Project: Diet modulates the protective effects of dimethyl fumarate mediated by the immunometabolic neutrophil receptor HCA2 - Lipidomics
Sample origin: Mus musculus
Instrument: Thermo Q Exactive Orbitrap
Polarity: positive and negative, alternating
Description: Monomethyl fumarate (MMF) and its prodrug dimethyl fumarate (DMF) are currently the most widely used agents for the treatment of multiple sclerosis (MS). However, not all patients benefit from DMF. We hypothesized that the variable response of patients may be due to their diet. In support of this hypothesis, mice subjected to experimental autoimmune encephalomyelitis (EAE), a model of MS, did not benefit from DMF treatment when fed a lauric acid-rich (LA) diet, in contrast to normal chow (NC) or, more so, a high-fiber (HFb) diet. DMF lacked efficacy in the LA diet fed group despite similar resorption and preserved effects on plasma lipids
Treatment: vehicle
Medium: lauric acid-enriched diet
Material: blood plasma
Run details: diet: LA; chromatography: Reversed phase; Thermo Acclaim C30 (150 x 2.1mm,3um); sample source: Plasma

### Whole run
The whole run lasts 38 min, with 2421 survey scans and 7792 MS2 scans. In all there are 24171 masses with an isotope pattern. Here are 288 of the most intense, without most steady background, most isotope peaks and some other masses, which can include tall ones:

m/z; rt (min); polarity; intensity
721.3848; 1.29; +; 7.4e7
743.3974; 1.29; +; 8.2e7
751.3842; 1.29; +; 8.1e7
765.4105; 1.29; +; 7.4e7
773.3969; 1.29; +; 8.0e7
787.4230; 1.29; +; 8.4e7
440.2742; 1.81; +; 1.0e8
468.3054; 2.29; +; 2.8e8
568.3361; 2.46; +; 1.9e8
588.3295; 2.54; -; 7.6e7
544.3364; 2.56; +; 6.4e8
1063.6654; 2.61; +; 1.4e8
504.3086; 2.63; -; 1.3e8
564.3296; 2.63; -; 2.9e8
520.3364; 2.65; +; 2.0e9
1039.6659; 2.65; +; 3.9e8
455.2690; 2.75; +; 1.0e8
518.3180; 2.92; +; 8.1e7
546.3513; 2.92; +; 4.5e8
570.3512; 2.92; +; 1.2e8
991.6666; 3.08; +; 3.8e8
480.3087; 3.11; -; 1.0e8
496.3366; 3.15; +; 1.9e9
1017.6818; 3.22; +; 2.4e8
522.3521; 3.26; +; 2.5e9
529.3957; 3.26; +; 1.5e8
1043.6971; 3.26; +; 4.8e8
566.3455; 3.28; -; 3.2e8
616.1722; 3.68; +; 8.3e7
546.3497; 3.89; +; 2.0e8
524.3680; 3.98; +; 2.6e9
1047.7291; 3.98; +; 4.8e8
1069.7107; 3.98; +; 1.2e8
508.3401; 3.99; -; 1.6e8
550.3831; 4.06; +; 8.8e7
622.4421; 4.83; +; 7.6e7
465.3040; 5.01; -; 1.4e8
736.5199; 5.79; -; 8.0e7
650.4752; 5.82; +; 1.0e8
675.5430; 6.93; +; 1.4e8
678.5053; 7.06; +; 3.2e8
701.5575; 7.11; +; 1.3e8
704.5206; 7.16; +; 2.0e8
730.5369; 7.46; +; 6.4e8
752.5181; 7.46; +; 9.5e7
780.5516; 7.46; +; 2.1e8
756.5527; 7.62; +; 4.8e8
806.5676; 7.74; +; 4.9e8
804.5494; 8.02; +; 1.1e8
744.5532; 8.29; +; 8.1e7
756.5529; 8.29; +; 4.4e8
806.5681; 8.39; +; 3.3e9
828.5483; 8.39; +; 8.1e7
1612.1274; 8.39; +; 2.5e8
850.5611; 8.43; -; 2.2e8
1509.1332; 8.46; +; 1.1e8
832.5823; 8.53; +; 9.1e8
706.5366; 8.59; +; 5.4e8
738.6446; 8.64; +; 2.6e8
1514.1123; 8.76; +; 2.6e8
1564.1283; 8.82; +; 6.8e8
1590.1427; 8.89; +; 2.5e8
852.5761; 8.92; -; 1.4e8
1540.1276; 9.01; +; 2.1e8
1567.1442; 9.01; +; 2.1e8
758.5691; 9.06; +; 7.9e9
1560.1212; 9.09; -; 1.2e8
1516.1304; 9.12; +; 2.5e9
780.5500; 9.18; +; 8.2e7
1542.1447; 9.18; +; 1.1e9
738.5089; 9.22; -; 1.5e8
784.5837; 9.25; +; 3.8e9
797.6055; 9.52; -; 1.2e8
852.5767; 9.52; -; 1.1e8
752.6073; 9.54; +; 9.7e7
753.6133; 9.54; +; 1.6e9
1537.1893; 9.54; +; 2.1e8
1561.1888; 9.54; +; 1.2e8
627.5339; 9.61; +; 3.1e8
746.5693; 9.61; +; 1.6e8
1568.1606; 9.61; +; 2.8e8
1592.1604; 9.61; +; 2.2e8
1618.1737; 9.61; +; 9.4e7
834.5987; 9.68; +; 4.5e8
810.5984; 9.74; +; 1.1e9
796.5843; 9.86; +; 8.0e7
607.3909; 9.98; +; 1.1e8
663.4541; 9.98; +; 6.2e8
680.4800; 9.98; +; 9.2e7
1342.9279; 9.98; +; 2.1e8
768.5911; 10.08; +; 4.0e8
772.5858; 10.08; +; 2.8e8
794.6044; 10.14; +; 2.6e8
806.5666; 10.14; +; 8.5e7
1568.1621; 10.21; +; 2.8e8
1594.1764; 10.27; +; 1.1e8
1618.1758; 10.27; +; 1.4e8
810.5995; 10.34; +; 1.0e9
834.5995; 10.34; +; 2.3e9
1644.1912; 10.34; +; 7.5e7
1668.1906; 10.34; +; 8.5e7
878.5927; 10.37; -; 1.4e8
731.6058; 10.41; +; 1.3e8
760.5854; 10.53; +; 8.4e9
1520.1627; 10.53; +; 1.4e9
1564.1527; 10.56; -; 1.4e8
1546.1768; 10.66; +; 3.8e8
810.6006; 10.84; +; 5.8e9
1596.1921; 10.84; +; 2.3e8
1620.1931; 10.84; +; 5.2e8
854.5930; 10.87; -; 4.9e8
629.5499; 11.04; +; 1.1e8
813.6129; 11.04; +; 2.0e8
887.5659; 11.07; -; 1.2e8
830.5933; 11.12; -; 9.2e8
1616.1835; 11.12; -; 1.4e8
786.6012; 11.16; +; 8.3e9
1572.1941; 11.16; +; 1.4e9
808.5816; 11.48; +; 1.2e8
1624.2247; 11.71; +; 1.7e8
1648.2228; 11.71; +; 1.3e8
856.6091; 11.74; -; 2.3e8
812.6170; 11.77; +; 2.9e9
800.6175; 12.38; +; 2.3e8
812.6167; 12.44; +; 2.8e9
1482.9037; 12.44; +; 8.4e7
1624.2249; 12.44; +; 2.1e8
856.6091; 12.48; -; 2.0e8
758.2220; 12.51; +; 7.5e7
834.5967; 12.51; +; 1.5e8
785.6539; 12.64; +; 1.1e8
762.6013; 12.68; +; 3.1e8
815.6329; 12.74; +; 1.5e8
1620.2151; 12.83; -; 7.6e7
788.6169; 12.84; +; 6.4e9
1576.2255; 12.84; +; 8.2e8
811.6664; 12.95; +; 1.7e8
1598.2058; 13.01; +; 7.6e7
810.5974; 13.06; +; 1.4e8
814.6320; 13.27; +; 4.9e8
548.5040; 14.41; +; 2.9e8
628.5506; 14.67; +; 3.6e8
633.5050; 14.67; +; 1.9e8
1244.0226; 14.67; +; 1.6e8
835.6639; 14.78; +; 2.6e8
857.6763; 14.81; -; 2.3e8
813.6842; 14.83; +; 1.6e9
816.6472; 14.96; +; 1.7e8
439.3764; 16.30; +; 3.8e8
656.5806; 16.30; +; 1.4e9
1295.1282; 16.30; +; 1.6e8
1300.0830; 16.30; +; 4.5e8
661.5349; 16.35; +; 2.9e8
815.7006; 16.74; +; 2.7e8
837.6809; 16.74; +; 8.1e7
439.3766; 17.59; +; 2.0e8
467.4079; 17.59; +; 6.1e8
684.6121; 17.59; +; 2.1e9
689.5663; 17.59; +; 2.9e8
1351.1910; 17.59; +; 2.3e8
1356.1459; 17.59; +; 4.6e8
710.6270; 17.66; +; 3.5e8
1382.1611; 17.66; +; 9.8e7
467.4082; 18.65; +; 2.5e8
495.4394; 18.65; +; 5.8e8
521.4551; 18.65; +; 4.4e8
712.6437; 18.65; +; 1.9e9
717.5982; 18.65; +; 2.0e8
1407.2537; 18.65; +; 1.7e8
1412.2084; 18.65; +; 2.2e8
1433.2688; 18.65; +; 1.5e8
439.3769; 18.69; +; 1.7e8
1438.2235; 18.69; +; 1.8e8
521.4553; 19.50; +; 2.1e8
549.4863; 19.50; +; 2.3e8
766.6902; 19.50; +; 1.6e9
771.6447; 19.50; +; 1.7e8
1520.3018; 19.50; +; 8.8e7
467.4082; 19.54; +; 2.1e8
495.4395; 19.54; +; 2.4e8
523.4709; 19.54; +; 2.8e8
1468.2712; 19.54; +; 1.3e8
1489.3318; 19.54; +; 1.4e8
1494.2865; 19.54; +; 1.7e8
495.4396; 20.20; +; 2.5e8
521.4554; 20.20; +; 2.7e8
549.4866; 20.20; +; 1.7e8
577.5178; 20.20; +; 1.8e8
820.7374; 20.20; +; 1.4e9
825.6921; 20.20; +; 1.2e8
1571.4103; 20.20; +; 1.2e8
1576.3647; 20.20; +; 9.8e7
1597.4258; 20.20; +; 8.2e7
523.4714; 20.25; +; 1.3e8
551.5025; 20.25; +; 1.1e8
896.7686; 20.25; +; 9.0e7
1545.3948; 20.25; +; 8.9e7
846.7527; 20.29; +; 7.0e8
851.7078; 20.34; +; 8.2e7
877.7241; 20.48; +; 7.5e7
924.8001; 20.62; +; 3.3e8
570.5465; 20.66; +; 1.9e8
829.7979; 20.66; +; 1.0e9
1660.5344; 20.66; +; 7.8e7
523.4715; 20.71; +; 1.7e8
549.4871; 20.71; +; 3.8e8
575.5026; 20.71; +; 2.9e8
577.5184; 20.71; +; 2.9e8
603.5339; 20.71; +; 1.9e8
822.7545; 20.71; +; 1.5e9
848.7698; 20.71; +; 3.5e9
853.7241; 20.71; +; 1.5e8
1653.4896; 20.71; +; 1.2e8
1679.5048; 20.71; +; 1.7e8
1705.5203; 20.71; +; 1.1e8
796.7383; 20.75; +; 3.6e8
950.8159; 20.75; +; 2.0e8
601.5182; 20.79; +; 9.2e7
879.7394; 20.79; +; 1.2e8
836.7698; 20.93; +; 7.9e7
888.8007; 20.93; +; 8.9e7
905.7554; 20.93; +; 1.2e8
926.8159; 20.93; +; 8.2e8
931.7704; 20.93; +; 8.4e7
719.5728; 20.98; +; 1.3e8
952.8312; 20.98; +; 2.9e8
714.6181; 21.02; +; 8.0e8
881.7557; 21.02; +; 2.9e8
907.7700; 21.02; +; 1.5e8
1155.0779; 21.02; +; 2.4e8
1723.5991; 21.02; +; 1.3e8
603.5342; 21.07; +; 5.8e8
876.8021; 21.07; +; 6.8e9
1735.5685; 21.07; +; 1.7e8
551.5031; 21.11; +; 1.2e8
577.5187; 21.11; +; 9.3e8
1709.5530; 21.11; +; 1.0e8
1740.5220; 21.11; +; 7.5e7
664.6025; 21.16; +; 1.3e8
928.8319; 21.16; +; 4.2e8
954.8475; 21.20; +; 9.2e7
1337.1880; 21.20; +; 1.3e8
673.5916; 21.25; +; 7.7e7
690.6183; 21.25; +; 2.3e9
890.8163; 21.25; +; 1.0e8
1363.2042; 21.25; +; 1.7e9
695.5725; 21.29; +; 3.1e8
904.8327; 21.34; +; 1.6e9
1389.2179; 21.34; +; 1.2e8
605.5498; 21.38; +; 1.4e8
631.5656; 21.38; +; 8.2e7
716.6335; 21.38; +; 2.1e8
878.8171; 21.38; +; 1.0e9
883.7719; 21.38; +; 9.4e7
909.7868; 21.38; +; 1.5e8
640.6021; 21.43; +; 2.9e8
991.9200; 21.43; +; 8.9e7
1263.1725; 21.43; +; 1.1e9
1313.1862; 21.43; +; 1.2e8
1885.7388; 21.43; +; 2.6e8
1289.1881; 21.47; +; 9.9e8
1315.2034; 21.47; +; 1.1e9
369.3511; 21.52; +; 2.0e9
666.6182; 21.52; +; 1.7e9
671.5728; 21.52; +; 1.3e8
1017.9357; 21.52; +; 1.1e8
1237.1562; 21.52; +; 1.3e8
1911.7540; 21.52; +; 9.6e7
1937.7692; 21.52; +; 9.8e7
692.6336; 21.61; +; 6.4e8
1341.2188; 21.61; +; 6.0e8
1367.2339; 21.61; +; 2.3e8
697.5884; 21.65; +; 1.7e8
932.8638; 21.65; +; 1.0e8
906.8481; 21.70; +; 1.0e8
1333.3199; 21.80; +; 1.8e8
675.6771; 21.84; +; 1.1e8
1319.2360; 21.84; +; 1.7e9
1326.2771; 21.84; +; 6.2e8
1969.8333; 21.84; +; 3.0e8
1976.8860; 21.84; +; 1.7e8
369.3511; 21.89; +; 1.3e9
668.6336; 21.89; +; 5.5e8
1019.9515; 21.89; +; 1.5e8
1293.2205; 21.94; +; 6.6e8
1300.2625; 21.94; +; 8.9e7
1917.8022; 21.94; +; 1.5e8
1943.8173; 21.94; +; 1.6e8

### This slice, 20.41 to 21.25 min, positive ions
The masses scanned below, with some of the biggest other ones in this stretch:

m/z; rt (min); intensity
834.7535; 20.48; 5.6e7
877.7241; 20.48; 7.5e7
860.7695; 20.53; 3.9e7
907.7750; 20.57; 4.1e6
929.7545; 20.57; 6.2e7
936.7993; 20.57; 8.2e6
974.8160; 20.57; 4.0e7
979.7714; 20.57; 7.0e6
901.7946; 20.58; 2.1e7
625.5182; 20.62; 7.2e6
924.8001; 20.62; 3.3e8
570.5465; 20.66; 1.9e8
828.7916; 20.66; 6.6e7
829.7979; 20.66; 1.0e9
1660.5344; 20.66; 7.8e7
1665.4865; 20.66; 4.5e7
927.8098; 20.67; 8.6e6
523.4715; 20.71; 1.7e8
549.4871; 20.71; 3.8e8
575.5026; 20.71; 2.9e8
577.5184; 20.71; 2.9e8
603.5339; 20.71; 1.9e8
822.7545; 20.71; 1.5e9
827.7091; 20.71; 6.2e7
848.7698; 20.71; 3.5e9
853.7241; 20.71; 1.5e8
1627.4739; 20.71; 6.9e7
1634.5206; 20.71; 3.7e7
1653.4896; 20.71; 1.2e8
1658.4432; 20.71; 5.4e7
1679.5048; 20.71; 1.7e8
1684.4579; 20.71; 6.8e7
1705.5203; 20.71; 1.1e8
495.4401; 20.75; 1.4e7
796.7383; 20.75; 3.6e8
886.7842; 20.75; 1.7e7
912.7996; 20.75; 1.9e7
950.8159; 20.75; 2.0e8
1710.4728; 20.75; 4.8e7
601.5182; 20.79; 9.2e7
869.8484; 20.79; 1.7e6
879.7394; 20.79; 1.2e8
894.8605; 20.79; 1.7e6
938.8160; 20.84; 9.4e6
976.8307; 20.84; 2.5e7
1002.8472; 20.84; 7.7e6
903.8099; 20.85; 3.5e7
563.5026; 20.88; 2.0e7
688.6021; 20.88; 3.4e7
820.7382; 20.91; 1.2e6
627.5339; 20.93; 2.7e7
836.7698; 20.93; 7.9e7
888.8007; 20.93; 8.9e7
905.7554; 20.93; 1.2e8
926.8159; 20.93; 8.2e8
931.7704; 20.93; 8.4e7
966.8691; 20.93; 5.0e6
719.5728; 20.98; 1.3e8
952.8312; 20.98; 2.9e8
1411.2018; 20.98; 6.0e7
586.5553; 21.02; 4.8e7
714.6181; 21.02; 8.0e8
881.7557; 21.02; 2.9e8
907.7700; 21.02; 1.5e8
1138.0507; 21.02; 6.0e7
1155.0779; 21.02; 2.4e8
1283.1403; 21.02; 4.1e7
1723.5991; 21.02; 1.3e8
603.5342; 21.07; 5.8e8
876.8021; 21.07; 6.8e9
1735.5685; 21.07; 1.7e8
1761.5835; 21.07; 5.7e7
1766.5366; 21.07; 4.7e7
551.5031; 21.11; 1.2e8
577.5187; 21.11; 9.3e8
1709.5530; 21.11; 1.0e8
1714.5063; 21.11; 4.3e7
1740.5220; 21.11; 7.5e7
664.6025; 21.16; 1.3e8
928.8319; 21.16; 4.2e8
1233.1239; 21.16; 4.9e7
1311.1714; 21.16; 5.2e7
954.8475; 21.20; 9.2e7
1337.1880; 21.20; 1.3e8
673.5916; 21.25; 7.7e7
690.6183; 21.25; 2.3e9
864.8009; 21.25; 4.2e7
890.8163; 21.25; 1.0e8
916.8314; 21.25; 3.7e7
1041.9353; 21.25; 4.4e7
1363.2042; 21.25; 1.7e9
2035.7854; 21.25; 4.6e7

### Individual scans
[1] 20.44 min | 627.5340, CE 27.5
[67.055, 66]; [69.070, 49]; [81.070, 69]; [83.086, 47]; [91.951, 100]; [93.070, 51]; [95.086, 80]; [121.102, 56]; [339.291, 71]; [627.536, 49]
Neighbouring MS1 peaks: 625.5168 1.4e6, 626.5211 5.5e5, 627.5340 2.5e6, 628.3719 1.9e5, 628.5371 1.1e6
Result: Ion formula probably C41H71O4+.
Peak formulas, by exact mass: 67.055 C5H7+; 69.070 C5H9+; 81.070 C6H9+; 83.086 C6H11+; 93.070 C7H9+; 95.086 C7H11+; 121.102 C9H13+; 339.291 C21H39O3+; 627.536 C41H71O4+ precursor

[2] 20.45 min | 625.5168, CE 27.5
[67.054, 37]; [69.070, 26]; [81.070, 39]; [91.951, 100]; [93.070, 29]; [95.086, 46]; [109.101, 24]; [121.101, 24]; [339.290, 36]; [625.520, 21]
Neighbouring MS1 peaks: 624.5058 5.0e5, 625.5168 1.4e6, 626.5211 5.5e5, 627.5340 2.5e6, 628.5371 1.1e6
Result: The ion is C41H69O4+.
Peak formulas, by exact mass: 67.054 C5H7+; 69.070 C5H9+; 81.070 C6H9+; 93.070 C7H9+; 95.086 C7H11+; 109.101 C8H13+; 121.101 C9H13+; 339.290 C21H39O3+; 625.520 C41H69O4+ precursor

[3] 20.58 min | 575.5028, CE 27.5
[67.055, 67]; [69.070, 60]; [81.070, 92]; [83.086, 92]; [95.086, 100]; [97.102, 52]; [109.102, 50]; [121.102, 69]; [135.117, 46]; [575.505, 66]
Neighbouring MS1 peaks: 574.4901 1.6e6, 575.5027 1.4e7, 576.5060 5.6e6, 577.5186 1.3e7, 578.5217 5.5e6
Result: The ion is C37H67O4+.
Peak formulas, by exact mass: 67.055 C5H7+; 69.070 C5H9+; 81.070 C6H9+; 83.086 C6H11+; 95.086 C7H11+; 97.102 C7H13+; 109.102 C8H13+; 121.102 C9H13+; 135.117 C10H15+; 575.505 C37H67O4+ precursor

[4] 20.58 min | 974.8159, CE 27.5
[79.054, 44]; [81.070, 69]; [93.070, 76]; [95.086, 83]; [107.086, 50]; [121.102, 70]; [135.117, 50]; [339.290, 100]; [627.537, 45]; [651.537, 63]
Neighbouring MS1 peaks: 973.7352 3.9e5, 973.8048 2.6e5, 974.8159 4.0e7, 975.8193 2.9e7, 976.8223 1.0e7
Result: triacylglycerol; TG 60:9; C63H104O6; [M+NH4]+.
Peak formulas, by exact mass: 79.054 C6H7+; 81.070 C6H9+; 93.070 C7H9+; 95.086 C7H11+; 107.086 C8H11+; 121.102 C9H13+; 135.117 C10H15+; 339.290 C21H39O3+; 627.537 C41H71O4+; 651.537 C43H71O4+

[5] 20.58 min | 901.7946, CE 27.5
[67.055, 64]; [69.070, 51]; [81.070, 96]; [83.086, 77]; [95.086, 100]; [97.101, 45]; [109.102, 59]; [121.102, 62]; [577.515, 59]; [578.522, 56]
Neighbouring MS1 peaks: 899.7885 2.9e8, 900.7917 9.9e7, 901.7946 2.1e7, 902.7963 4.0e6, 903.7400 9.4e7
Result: The ion is C56H105N2O6+. Another ion of the same compound would help confirm this.
Peak formulas, by exact mass: 67.055 C5H7+; 69.070 C5H9+; 81.070 C6H9+; 83.086 C6H11+; 95.086 C7H11+; 97.101 C7H13+; 109.102 C8H13+; 121.102 C9H13+; 577.515 C32H69N2O6+

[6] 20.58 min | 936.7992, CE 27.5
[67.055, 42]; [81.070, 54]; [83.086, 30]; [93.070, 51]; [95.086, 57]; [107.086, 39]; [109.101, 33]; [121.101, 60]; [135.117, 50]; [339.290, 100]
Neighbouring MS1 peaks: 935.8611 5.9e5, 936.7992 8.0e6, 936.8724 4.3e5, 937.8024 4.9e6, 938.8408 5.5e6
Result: The ion is C60H106NO6+.
Peak formulas, by exact mass: 67.055 C5H7+; 81.070 C6H9+; 83.086 C6H11+; 93.070 C7H9+; 95.086 C7H11+; 107.086 C8H11+; 109.101 C8H13+; 121.101 C9H13+; 135.117 C10H15+; 339.290 C21H39O3+

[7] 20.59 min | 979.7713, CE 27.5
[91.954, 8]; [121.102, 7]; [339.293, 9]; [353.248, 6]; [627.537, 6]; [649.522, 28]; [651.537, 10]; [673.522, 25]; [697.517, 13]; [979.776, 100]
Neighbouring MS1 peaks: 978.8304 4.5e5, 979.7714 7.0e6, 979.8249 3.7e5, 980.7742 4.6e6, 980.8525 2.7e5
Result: Elutes with scan 4, and the two masses fit one molecule, C63H104O6, as [M+NH4]+ there and [M+Na]+ here. So this ion is probably C63H104NaO6+.
Peak formulas, by exact mass: 121.102 C9H13+; 339.293 C21H39O3+; 979.776 C63H104NaO6+ precursor

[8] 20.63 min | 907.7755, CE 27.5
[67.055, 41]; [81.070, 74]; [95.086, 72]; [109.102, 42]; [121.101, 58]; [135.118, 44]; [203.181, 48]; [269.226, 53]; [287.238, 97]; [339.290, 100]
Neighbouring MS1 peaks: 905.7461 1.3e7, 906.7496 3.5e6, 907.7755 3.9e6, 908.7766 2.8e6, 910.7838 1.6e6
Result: C59H103O6+; most likely C59H102O6 as [M+H]+. No structure assigned.
Peak formulas, by exact mass: 67.055 C5H7+; 81.070 C6H9+; 95.086 C7H11+; 109.102 C8H13+; 121.101 C9H13+; 135.118 C10H15+; 203.181 C15H23+; 269.226 C20H29+; 287.238 C20H31O+; 339.290 C21H39O3+

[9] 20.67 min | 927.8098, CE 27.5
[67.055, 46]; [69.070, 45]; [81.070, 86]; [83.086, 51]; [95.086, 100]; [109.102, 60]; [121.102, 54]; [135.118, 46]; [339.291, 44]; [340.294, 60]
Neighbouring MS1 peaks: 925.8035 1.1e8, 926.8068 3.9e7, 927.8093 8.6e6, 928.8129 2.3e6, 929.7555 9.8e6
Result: The ion is C58H107N2O6+. Another ion of the same compound would help confirm this.
Peak formulas, by exact mass: 67.055 C5H7+; 69.070 C5H9+; 81.070 C6H9+; 83.086 C6H11+; 95.086 C7H11+; 109.102 C8H13+; 121.102 C9H13+; 135.118 C10H15+; 339.291 C21H39O3+

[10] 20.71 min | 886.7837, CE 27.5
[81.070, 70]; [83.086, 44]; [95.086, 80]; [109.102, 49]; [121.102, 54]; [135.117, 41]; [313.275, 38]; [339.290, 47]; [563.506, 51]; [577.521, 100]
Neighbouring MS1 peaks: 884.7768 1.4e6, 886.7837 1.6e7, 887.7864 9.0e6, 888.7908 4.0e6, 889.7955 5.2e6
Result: Lipid: TG 53:4 (C56H100O6, [M+NH4]+).
Peak formulas, by exact mass: 81.070 C6H9+; 83.086 C6H11+; 95.086 C7H11+; 109.102 C8H13+; 121.102 C9H13+; 135.117 C10H15+; 313.275 C19H37O3+; 339.290 C21H39O3+; 563.506 C36H67O4+; 577.521 C37H69O4+

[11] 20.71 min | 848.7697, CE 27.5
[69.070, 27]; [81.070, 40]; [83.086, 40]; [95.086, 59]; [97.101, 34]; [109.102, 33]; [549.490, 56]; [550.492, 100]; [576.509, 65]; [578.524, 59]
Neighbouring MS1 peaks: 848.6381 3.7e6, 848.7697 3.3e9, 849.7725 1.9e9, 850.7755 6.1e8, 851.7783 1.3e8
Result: Level 3: TG 50:2 | C53H98O6 | [M+NH4]+. Sum composition; the individual chains are not resolved.
Peak formulas, by exact mass: 69.070 C5H9+; 81.070 C6H9+; 83.086 C6H11+; 95.086 C7H11+; 97.101 C7H13+; 109.102 C8H13+; 549.490 C35H65O4+

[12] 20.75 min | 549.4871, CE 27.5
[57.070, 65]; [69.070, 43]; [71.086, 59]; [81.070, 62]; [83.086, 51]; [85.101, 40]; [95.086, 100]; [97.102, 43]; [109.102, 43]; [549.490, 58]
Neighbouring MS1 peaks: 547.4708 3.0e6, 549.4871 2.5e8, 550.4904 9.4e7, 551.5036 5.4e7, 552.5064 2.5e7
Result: The ion is C35H65O4+.
Peak formulas, by exact mass: 57.070 C4H9+; 69.070 C5H9+; 71.086 C5H11+; 81.070 C6H9+; 83.086 C6H11+; 85.101 C6H13+; 95.086 C7H11+; 97.102 C7H13+; 109.102 C8H13+; 549.490 C35H65O4+ precursor

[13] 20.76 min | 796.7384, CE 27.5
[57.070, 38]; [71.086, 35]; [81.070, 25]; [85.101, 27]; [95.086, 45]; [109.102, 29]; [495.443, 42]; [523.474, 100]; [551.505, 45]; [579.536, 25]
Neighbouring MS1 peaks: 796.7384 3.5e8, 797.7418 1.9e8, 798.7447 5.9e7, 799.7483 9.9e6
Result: [M+NH4]+ of TG 46:0, C49H94O6 (rule-based lipid annotation).
Peak formulas, by exact mass: 57.070 C4H9+; 71.086 C5H11+; 81.070 C6H9+; 85.101 C6H13+; 95.086 C7H11+; 109.102 C8H13+; 495.443 C31H59O4+; 523.474 C33H63O4+; 551.505 C35H67O4+; 579.536 C37H71O4+

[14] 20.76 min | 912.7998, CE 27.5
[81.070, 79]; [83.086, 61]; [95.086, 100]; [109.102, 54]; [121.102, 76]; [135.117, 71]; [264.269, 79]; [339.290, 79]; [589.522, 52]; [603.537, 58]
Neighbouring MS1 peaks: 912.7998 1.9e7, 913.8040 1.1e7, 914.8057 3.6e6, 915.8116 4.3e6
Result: The ion is C58H106NO6+. Class: Glycerolipids.
Peak formulas, by exact mass: 81.070 C6H9+; 83.086 C6H11+; 95.086 C7H11+; 109.102 C8H13+; 121.102 C9H13+; 135.117 C10H15+; 264.269 C18H34N+; 339.290 C21H39O3+; 589.522 C38H69O4+; 603.537 C39H71O4+

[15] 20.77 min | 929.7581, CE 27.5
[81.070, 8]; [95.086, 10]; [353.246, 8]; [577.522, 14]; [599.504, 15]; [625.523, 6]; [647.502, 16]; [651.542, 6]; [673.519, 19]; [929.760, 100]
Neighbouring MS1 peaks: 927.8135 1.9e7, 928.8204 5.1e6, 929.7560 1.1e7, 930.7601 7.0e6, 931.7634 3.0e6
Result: Appears at about the same time as scan 8, and together they fit one molecule, C59H102O6, as [M+H]+ there and [M+Na]+ here. That would make the ion C59H102NaO6+.
Peak formulas, by exact mass: 81.070 C6H9+; 95.086 C7H11+; 651.542 C43H71O4+; 673.519 C43H70NaO4+; 929.760 C59H102NaO6+ precursor

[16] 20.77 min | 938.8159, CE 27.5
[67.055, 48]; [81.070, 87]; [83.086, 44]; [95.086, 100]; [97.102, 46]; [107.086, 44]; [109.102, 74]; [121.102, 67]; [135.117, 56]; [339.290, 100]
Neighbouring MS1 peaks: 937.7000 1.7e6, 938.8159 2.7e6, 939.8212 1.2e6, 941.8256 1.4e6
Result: The ion is C60H108NO6+.
Peak formulas, by exact mass: 67.055 C5H7+; 81.070 C6H9+; 83.086 C6H11+; 95.086 C7H11+; 97.102 C7H13+; 107.086 C8H11+; 109.102 C8H13+; 121.102 C9H13+; 135.117 C10H15+; 339.290 C21H39O3+

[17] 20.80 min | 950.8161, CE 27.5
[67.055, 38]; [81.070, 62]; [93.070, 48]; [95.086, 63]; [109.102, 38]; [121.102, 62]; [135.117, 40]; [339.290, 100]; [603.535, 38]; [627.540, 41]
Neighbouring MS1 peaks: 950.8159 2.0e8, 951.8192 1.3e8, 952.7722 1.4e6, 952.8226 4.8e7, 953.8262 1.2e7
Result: Level 3: TG 58:7 | C61H104O6 | [M+NH4]+. Sum composition; the individual chains are not resolved.
Peak formulas, by exact mass: 67.055 C5H7+; 81.070 C6H9+; 93.070 C7H9+; 95.086 C7H11+; 109.102 C8H13+; 121.102 C9H13+; 135.117 C10H15+; 339.290 C21H39O3+; 603.535 C39H71O4+; 627.540 C41H71O4+

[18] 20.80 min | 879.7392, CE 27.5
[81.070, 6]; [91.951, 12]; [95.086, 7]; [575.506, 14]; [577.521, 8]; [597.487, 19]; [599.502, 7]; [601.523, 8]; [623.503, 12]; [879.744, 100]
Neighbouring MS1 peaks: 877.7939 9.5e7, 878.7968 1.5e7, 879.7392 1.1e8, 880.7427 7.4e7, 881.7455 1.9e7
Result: C55H100NaO6+; most likely C55H100O6 as [M+Na]+. No structure assigned.
Peak formulas, by exact mass: 81.070 C6H9+; 95.086 C7H11+; 623.503 C39H68NaO4+; 879.744 C55H100NaO6+ precursor

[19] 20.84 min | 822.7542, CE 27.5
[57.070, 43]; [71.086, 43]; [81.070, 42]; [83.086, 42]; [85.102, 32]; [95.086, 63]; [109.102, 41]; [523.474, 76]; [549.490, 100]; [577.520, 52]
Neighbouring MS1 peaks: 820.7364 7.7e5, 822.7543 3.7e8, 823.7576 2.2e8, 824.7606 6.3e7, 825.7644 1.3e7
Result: Level 3: TG 48:1 | C51H96O6 | [M+NH4]+. Sum composition; the individual chains are not resolved.
Peak formulas, by exact mass: 57.070 C4H9+; 71.086 C5H11+; 81.070 C6H9+; 83.086 C6H11+; 85.102 C6H13+; 95.086 C7H11+; 109.102 C8H13+; 523.474 C33H63O4+; 549.490 C35H65O4+; 577.520 C37H69O4+

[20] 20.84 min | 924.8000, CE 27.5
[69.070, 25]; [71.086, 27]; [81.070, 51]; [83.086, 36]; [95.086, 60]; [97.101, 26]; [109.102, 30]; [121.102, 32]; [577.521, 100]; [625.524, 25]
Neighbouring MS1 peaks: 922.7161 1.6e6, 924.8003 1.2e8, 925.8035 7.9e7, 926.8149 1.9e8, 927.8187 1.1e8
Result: Lipid: TG 56:6 (C59H102O6, [M+NH4]+).
Peak formulas, by exact mass: 69.070 C5H9+; 71.086 C5H11+; 81.070 C6H9+; 83.086 C6H11+; 95.086 C7H11+; 97.101 C7H13+; 109.102 C8H13+; 121.102 C9H13+; 577.521 C37H69O4+; 625.524 C41H69O4+

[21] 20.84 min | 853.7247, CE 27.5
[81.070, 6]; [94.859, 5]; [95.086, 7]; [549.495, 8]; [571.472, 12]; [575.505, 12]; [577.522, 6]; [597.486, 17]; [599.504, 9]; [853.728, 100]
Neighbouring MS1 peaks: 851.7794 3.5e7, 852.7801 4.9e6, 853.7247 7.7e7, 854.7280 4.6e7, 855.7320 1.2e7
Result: Appears at about the same time as scan 11, and the two masses fit one molecule, C53H98O6, as [M+NH4]+ there and [M+Na]+ here. That would make the ion C53H98NaO6+.
Peak formulas, by exact mass: 81.070 C6H9+; 95.086 C7H11+; 597.486 C37H66NaO4+; 853.728 C53H98NaO6+ precursor

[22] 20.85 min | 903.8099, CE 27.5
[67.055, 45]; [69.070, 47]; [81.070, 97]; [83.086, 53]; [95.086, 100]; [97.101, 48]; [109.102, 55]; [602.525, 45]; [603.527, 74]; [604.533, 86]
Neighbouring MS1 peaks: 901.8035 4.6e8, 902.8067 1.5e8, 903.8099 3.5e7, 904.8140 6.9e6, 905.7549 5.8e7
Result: The ion is C56H107N2O6+. Another ion of the same compound would help confirm this.
Peak formulas, by exact mass: 67.055 C5H7+; 69.070 C5H9+; 81.070 C6H9+; 83.086 C6H11+; 95.086 C7H11+; 97.101 C7H13+; 109.102 C8H13+; 604.533 C38H70NO4+

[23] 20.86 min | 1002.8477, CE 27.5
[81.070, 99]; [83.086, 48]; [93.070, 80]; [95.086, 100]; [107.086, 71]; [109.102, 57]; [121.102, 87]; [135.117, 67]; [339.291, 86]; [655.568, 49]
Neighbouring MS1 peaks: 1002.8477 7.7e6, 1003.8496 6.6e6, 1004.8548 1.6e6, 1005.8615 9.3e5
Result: Lipid: TG 62:9 (C65H108O6, [M+NH4]+).
Peak formulas, by exact mass: 81.070 C6H9+; 83.086 C6H11+; 93.070 C7H9+; 95.086 C7H11+; 107.086 C8H11+; 109.102 C8H13+; 121.102 C9H13+; 135.117 C10H15+; 339.291 C21H39O3+; 655.568 C43H75O4+

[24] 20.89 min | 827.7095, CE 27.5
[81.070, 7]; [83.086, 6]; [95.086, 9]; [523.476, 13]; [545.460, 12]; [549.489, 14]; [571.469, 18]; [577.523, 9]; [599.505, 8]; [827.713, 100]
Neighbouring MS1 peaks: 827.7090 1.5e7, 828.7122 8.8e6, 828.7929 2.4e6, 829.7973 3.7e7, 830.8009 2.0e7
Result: Appears at about the same time as scan 19, and the two masses fit one molecule, C51H96O6, as [M+NH4]+ there and [M+Na]+ here. That would make the ion C51H96NaO6+.
Peak formulas, by exact mass: 81.070 C6H9+; 83.086 C6H11+; 95.086 C7H11+; 571.469 C35H64NaO4+; 599.505 C37H68NaO4+; 827.713 C51H96NaO6+ precursor

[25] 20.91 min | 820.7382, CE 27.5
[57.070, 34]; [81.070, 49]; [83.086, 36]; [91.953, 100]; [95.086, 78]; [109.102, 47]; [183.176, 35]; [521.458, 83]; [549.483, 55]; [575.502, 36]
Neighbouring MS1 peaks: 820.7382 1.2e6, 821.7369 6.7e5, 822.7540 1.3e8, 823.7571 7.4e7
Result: [M+NH4]+ of TG 48:2, C51H94O6 (rule-based lipid annotation).
Peak formulas, by exact mass: 57.070 C4H9+; 81.070 C6H9+; 83.086 C6H11+; 95.086 C7H11+; 109.102 C8H13+; 183.176 C12H23O+; 521.458 C33H61O4+; 575.502 C37H67O4+

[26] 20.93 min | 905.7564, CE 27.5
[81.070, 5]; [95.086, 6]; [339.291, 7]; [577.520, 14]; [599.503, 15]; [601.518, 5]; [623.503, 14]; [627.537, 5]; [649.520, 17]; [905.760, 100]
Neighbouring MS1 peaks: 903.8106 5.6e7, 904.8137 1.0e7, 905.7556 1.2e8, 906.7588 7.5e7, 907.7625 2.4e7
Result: C57H102NaO6+; most likely C57H102O6 as [M+Na]+. No structure assigned. Class: Glycerolipids.
Peak formulas, by exact mass: 81.070 C6H9+; 95.086 C7H11+; 649.520 C41H70NaO4+; 905.760 C57H102NaO6+ precursor

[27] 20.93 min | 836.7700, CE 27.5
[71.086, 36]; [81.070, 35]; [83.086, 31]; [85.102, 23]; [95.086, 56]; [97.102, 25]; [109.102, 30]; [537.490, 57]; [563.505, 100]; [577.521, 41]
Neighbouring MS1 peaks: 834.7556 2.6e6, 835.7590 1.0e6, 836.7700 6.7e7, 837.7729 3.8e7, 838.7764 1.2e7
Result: Lipid: TG 49:1 (C52H98O6, [M+NH4]+). Sum composition; the individual chains are not resolved.
Peak formulas, by exact mass: 71.086 C5H11+; 81.070 C6H9+; 83.086 C6H11+; 85.102 C6H13+; 95.086 C7H11+; 97.102 C7H13+; 109.102 C8H13+; 537.490 C34H65O4+; 563.505 C36H67O4+; 577.521 C37H69O4+

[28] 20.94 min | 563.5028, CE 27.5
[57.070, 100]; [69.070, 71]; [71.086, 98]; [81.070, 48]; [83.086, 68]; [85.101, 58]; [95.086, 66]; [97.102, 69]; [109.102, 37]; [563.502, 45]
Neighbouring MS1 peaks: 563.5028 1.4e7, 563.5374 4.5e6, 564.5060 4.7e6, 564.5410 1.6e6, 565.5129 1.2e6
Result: The ion is C36H67O4+. Class: Glycerolipids.
Peak formulas, by exact mass: 57.070 C4H9+; 69.070 C5H9+; 71.086 C5H11+; 81.070 C6H9+; 83.086 C6H11+; 85.101 C6H13+; 95.086 C7H11+; 97.102 C7H13+; 109.102 C8H13+; 563.502 C36H67O4+ precursor

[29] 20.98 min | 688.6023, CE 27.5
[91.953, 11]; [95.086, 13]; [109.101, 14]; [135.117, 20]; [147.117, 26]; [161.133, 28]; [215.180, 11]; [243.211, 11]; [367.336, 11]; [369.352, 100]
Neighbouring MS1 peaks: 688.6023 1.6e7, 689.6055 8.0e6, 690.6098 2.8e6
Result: Lipid: CE 20:5 (C47H74O2, [M+NH4]+).
Peak formulas, by exact mass: 95.086 C7H11+; 109.101 C8H13+; 135.117 C10H15+; 147.117 C11H15+; 161.133 C12H17+; 215.180 C16H23+; 243.211 C18H27+; 367.336 C27H43+; 369.352 C27H45+

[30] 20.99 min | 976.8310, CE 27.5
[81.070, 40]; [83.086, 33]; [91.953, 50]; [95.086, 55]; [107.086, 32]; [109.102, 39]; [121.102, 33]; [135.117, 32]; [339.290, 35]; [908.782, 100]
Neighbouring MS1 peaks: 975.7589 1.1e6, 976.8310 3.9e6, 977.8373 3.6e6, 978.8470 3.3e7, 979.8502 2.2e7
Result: The ion is C63H110NO6+.
Peak formulas, by exact mass: 81.070 C6H9+; 83.086 C6H11+; 95.086 C7H11+; 107.086 C8H11+; 109.102 C8H13+; 121.102 C9H13+; 135.117 C10H15+; 339.290 C21H39O3+; 908.782 C62H102NO3+

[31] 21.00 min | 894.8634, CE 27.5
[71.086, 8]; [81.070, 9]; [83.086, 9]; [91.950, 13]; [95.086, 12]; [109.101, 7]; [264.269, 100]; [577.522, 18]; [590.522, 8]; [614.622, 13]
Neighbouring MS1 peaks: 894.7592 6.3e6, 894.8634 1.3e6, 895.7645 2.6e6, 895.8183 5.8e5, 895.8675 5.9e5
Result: Fragments with one fitting formula: 95.086 C7H11+, 83.086 C6H11+, 81.070 C6H9+, 71.086 C5H11+. Formula: undetermined. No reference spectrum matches. The spectrum may be mixed.

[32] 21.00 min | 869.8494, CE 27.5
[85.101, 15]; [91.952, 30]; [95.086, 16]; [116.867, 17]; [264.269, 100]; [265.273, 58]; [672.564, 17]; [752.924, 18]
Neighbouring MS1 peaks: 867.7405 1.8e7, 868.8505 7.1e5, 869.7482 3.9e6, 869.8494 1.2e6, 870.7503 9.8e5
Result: Fragments with one fitting formula: 95.086 C7H11+, 85.101 C6H13+. Formula: undetermined. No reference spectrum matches. The spectrum may be mixed.

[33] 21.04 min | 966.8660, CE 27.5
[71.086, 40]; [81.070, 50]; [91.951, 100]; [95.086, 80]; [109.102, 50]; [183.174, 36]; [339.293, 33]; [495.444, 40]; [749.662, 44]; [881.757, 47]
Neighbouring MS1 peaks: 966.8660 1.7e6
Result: Fragments with one fitting formula: 109.102 C8H13+, 95.086 C7H11+, 81.070 C6H9+, 71.086 C5H11+. Formula: undetermined. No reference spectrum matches.

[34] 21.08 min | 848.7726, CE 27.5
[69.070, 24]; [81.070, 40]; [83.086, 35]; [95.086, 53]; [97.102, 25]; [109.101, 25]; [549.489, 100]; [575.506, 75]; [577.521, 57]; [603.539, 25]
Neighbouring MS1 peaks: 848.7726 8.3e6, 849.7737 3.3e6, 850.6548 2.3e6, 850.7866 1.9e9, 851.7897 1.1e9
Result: Level 3: TG 50:2 | C53H98O6 | [M+NH4]+.
Peak formulas, by exact mass: 69.070 C5H9+; 81.070 C6H9+; 83.086 C6H11+; 95.086 C7H11+; 97.102 C7H13+; 109.101 C8H13+; 549.489 C35H65O4+; 575.506 C37H67O4+; 577.521 C37H69O4+; 603.539 C39H71O4+

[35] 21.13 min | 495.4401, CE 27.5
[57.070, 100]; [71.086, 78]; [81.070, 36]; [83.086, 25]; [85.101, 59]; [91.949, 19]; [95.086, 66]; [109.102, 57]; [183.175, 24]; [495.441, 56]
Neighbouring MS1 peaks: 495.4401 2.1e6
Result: Ion formula probably C31H59O4+.
Peak formulas, by exact mass: 57.070 C4H9+; 71.086 C5H11+; 81.070 C6H9+; 83.086 C6H11+; 85.101 C6H13+; 95.086 C7H11+; 109.102 C8H13+; 183.175 C12H23O+; 495.441 C31H59O4+ precursor

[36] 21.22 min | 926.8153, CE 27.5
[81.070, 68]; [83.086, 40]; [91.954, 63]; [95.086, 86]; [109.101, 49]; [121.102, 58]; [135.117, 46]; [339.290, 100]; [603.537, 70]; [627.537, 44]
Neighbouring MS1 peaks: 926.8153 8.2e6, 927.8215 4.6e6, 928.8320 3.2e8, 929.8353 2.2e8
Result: [M+NH4]+ of TG 56:5, C59H104O6 (rule-based lipid annotation).
Peak formulas, by exact mass: 81.070 C6H9+; 83.086 C6H11+; 95.086 C7H11+; 109.101 C8H13+; 121.102 C9H13+; 135.117 C10H15+; 339.290 C21H39O3+; 603.537 C39H71O4+; 627.537 C41H71O4+

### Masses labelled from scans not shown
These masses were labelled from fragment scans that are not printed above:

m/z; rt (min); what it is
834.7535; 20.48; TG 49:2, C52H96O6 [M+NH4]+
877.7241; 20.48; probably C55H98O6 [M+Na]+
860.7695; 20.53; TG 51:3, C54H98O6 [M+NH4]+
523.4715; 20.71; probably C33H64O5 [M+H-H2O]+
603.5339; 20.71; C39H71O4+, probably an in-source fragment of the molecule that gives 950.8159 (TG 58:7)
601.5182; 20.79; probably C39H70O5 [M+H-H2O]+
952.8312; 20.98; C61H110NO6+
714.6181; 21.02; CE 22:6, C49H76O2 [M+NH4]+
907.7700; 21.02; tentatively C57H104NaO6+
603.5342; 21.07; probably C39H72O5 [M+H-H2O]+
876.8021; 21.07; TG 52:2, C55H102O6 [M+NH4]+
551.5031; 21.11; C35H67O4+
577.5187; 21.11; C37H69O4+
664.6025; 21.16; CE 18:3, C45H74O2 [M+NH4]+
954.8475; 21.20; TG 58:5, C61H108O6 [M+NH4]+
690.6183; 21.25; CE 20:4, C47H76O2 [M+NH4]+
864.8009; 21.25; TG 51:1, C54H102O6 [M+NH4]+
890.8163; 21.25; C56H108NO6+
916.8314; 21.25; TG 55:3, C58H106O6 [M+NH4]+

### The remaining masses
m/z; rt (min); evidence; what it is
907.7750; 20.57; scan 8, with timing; probably [M+H]+ of the molecule that gives 924.8001 (TG 56:6)
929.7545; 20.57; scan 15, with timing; probably [M+Na]+ of the molecule that gives 924.8001 (TG 56:6)
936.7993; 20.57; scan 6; C60H106NO6+
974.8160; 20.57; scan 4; TG 60:9, C63H104O6 [M+NH4]+
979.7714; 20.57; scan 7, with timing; probably [M+Na]+ of the molecule that gives 974.8160 (TG 60:9)
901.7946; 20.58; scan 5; probably C56H105N2O6+
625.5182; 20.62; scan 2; C41H69O4+
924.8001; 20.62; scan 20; TG 56:6, C59H102O6 [M+NH4]+
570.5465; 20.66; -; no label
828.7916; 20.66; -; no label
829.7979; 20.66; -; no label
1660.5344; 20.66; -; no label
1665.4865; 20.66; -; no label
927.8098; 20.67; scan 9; probably C58H107N2O6+
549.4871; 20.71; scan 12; C35H65O4+
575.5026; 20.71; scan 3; C37H67O4+
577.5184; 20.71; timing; probably an in-source fragment of the molecule that gives 822.7545 (TG 48:1)
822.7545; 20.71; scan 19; TG 48:1, C51H96O6 [M+NH4]+
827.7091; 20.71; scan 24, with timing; probably [M+Na]+ of the molecule that gives 822.7545 (TG 48:1)
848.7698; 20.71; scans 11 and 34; TG 50:2, C53H98O6 [M+NH4]+
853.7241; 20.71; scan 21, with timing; probably [M+Na]+ of the molecule that gives 848.7698 (TG 50:2)
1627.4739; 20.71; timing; probably [2M+NH4]+ of the molecule that gives 822.7545 (TG 48:1)
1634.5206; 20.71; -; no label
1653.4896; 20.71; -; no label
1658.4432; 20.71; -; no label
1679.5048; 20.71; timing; probably [2M+NH4]+ of the molecule that gives 848.7698 (TG 50:2)
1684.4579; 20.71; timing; probably [2M+Na]+ of the molecule that gives 848.7698 (TG 50:2)
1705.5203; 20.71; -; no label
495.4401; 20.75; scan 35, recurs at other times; tentatively C31H59O4+ (perhaps background, or a peak's tail)
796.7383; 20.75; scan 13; TG 46:0, C49H94O6 [M+NH4]+
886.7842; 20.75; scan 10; TG 53:4, C56H100O6 [M+NH4]+
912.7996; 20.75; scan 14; C58H106NO6+
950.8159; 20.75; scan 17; TG 58:7, C61H104O6 [M+NH4]+
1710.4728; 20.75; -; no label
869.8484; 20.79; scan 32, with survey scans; probably an isotope peak of 868.8483
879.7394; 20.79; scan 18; probably C55H100O6 [M+Na]+
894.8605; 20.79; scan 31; no label
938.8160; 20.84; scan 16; C60H108NO6+
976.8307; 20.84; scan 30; C63H110NO6+
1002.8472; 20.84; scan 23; TG 62:9, C65H108O6 [M+NH4]+
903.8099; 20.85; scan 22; probably C56H107N2O6+
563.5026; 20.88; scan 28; C36H67O4+
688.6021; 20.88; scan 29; CE 20:5, C47H74O2 [M+NH4]+
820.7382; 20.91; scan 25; TG 48:2, C51H94O6 [M+NH4]+
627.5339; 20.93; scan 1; tentatively C41H71O4+
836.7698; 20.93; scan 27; TG 49:1, C52H98O6 [M+NH4]+
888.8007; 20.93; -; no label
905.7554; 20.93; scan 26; probably C57H102O6 [M+Na]+
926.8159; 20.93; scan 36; TG 56:5, C59H104O6 [M+NH4]+
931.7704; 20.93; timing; probably [M+Na]+ of the molecule that gives 926.8159 (TG 56:5)
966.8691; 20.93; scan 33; no label
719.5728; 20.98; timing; probably [M+Na]+ of the molecule that gives 714.6181 (CE 22:6)
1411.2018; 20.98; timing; probably [2M+NH4]+ of the molecule that gives 714.6181 (CE 22:6)
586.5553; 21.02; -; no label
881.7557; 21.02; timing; probably [M+Na]+ of the molecule that gives 876.8021 (TG 52:2)
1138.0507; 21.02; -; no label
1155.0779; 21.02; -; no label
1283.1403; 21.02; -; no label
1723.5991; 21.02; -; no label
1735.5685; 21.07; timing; probably [2M+NH4]+ of the molecule that gives 876.8021 (TG 52:2)
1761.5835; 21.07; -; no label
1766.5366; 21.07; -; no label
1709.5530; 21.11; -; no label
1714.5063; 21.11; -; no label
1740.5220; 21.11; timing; probably [2M+Na]+ of the molecule that gives 876.8021 (TG 52:2)
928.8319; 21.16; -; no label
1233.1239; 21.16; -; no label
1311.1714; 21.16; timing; probably [2M+NH4]+ of the molecule that gives 664.6025 (CE 18:3)
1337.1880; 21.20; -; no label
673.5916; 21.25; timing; probably [M+H]+ of the molecule that gives 690.6183 (CE 20:4)
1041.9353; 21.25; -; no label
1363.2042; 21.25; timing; probably [2M+NH4]+ of the molecule that gives 690.6183 (CE 20:4)
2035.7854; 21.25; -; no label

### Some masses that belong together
- At 20.57 min, 2 masses probably come from one molecule, TG 60:9 (C63H104O6): 974.8160 [M+NH4]+ and 979.7714 [M+Na]+.
- At 20.62 min, 3 masses probably come from one molecule, TG 56:6 (C59H102O6): 924.8001 [M+NH4]+, 907.7750 [M+H]+ and 929.7545 [M+Na]+.
- At 20.71 min, 4 masses probably come from one molecule, TG 50:2 (C53H98O6): 848.7698 [M+NH4]+, 853.7241 [M+Na]+, 1684.4579 [2M+Na]+ and 1679.5048 [2M+NH4]+.
- At 20.71 min, 4 masses probably come from one molecule, TG 48:1 (C51H96O6): 822.7545 [M+NH4]+, 827.7091 [M+Na]+, 1627.4739 [2M+NH4]+ and 577.5184 fragment.
- At 20.75 min, 2 masses probably come from one molecule, TG 58:7 (C61H104O6): 950.8159 [M+NH4]+ and 603.5339 fragment.
- At 20.93 min, 2 masses probably come from one molecule, TG 56:5 (C59H104O6): 926.8159 [M+NH4]+ and 931.7704 [M+Na]+.
- At 21.02 min, 3 masses probably come from one molecule, CE 22:6 (C49H76O2): 714.6181 [M+NH4]+, 719.5728 [M+Na]+ and 1411.2018 [2M+NH4]+.
- At 21.07 min, 4 masses probably come from one molecule, TG 52:2 (C55H102O6): 876.8021 [M+NH4]+, 881.7557 [M+Na]+, 1740.5220 [2M+Na]+ and 1735.5685 [2M+NH4]+.
- At 21.16 min, 2 masses probably come from one molecule, CE 18:3 (C45H74O2): 664.6025 [M+NH4]+ and 1311.1714 [2M+NH4]+.
- At 21.25 min, 3 masses probably come from one molecule, CE 20:4 (C47H76O2): 690.6183 [M+NH4]+, 673.5916 [M+H]+ and 1363.2042 [2M+NH4]+.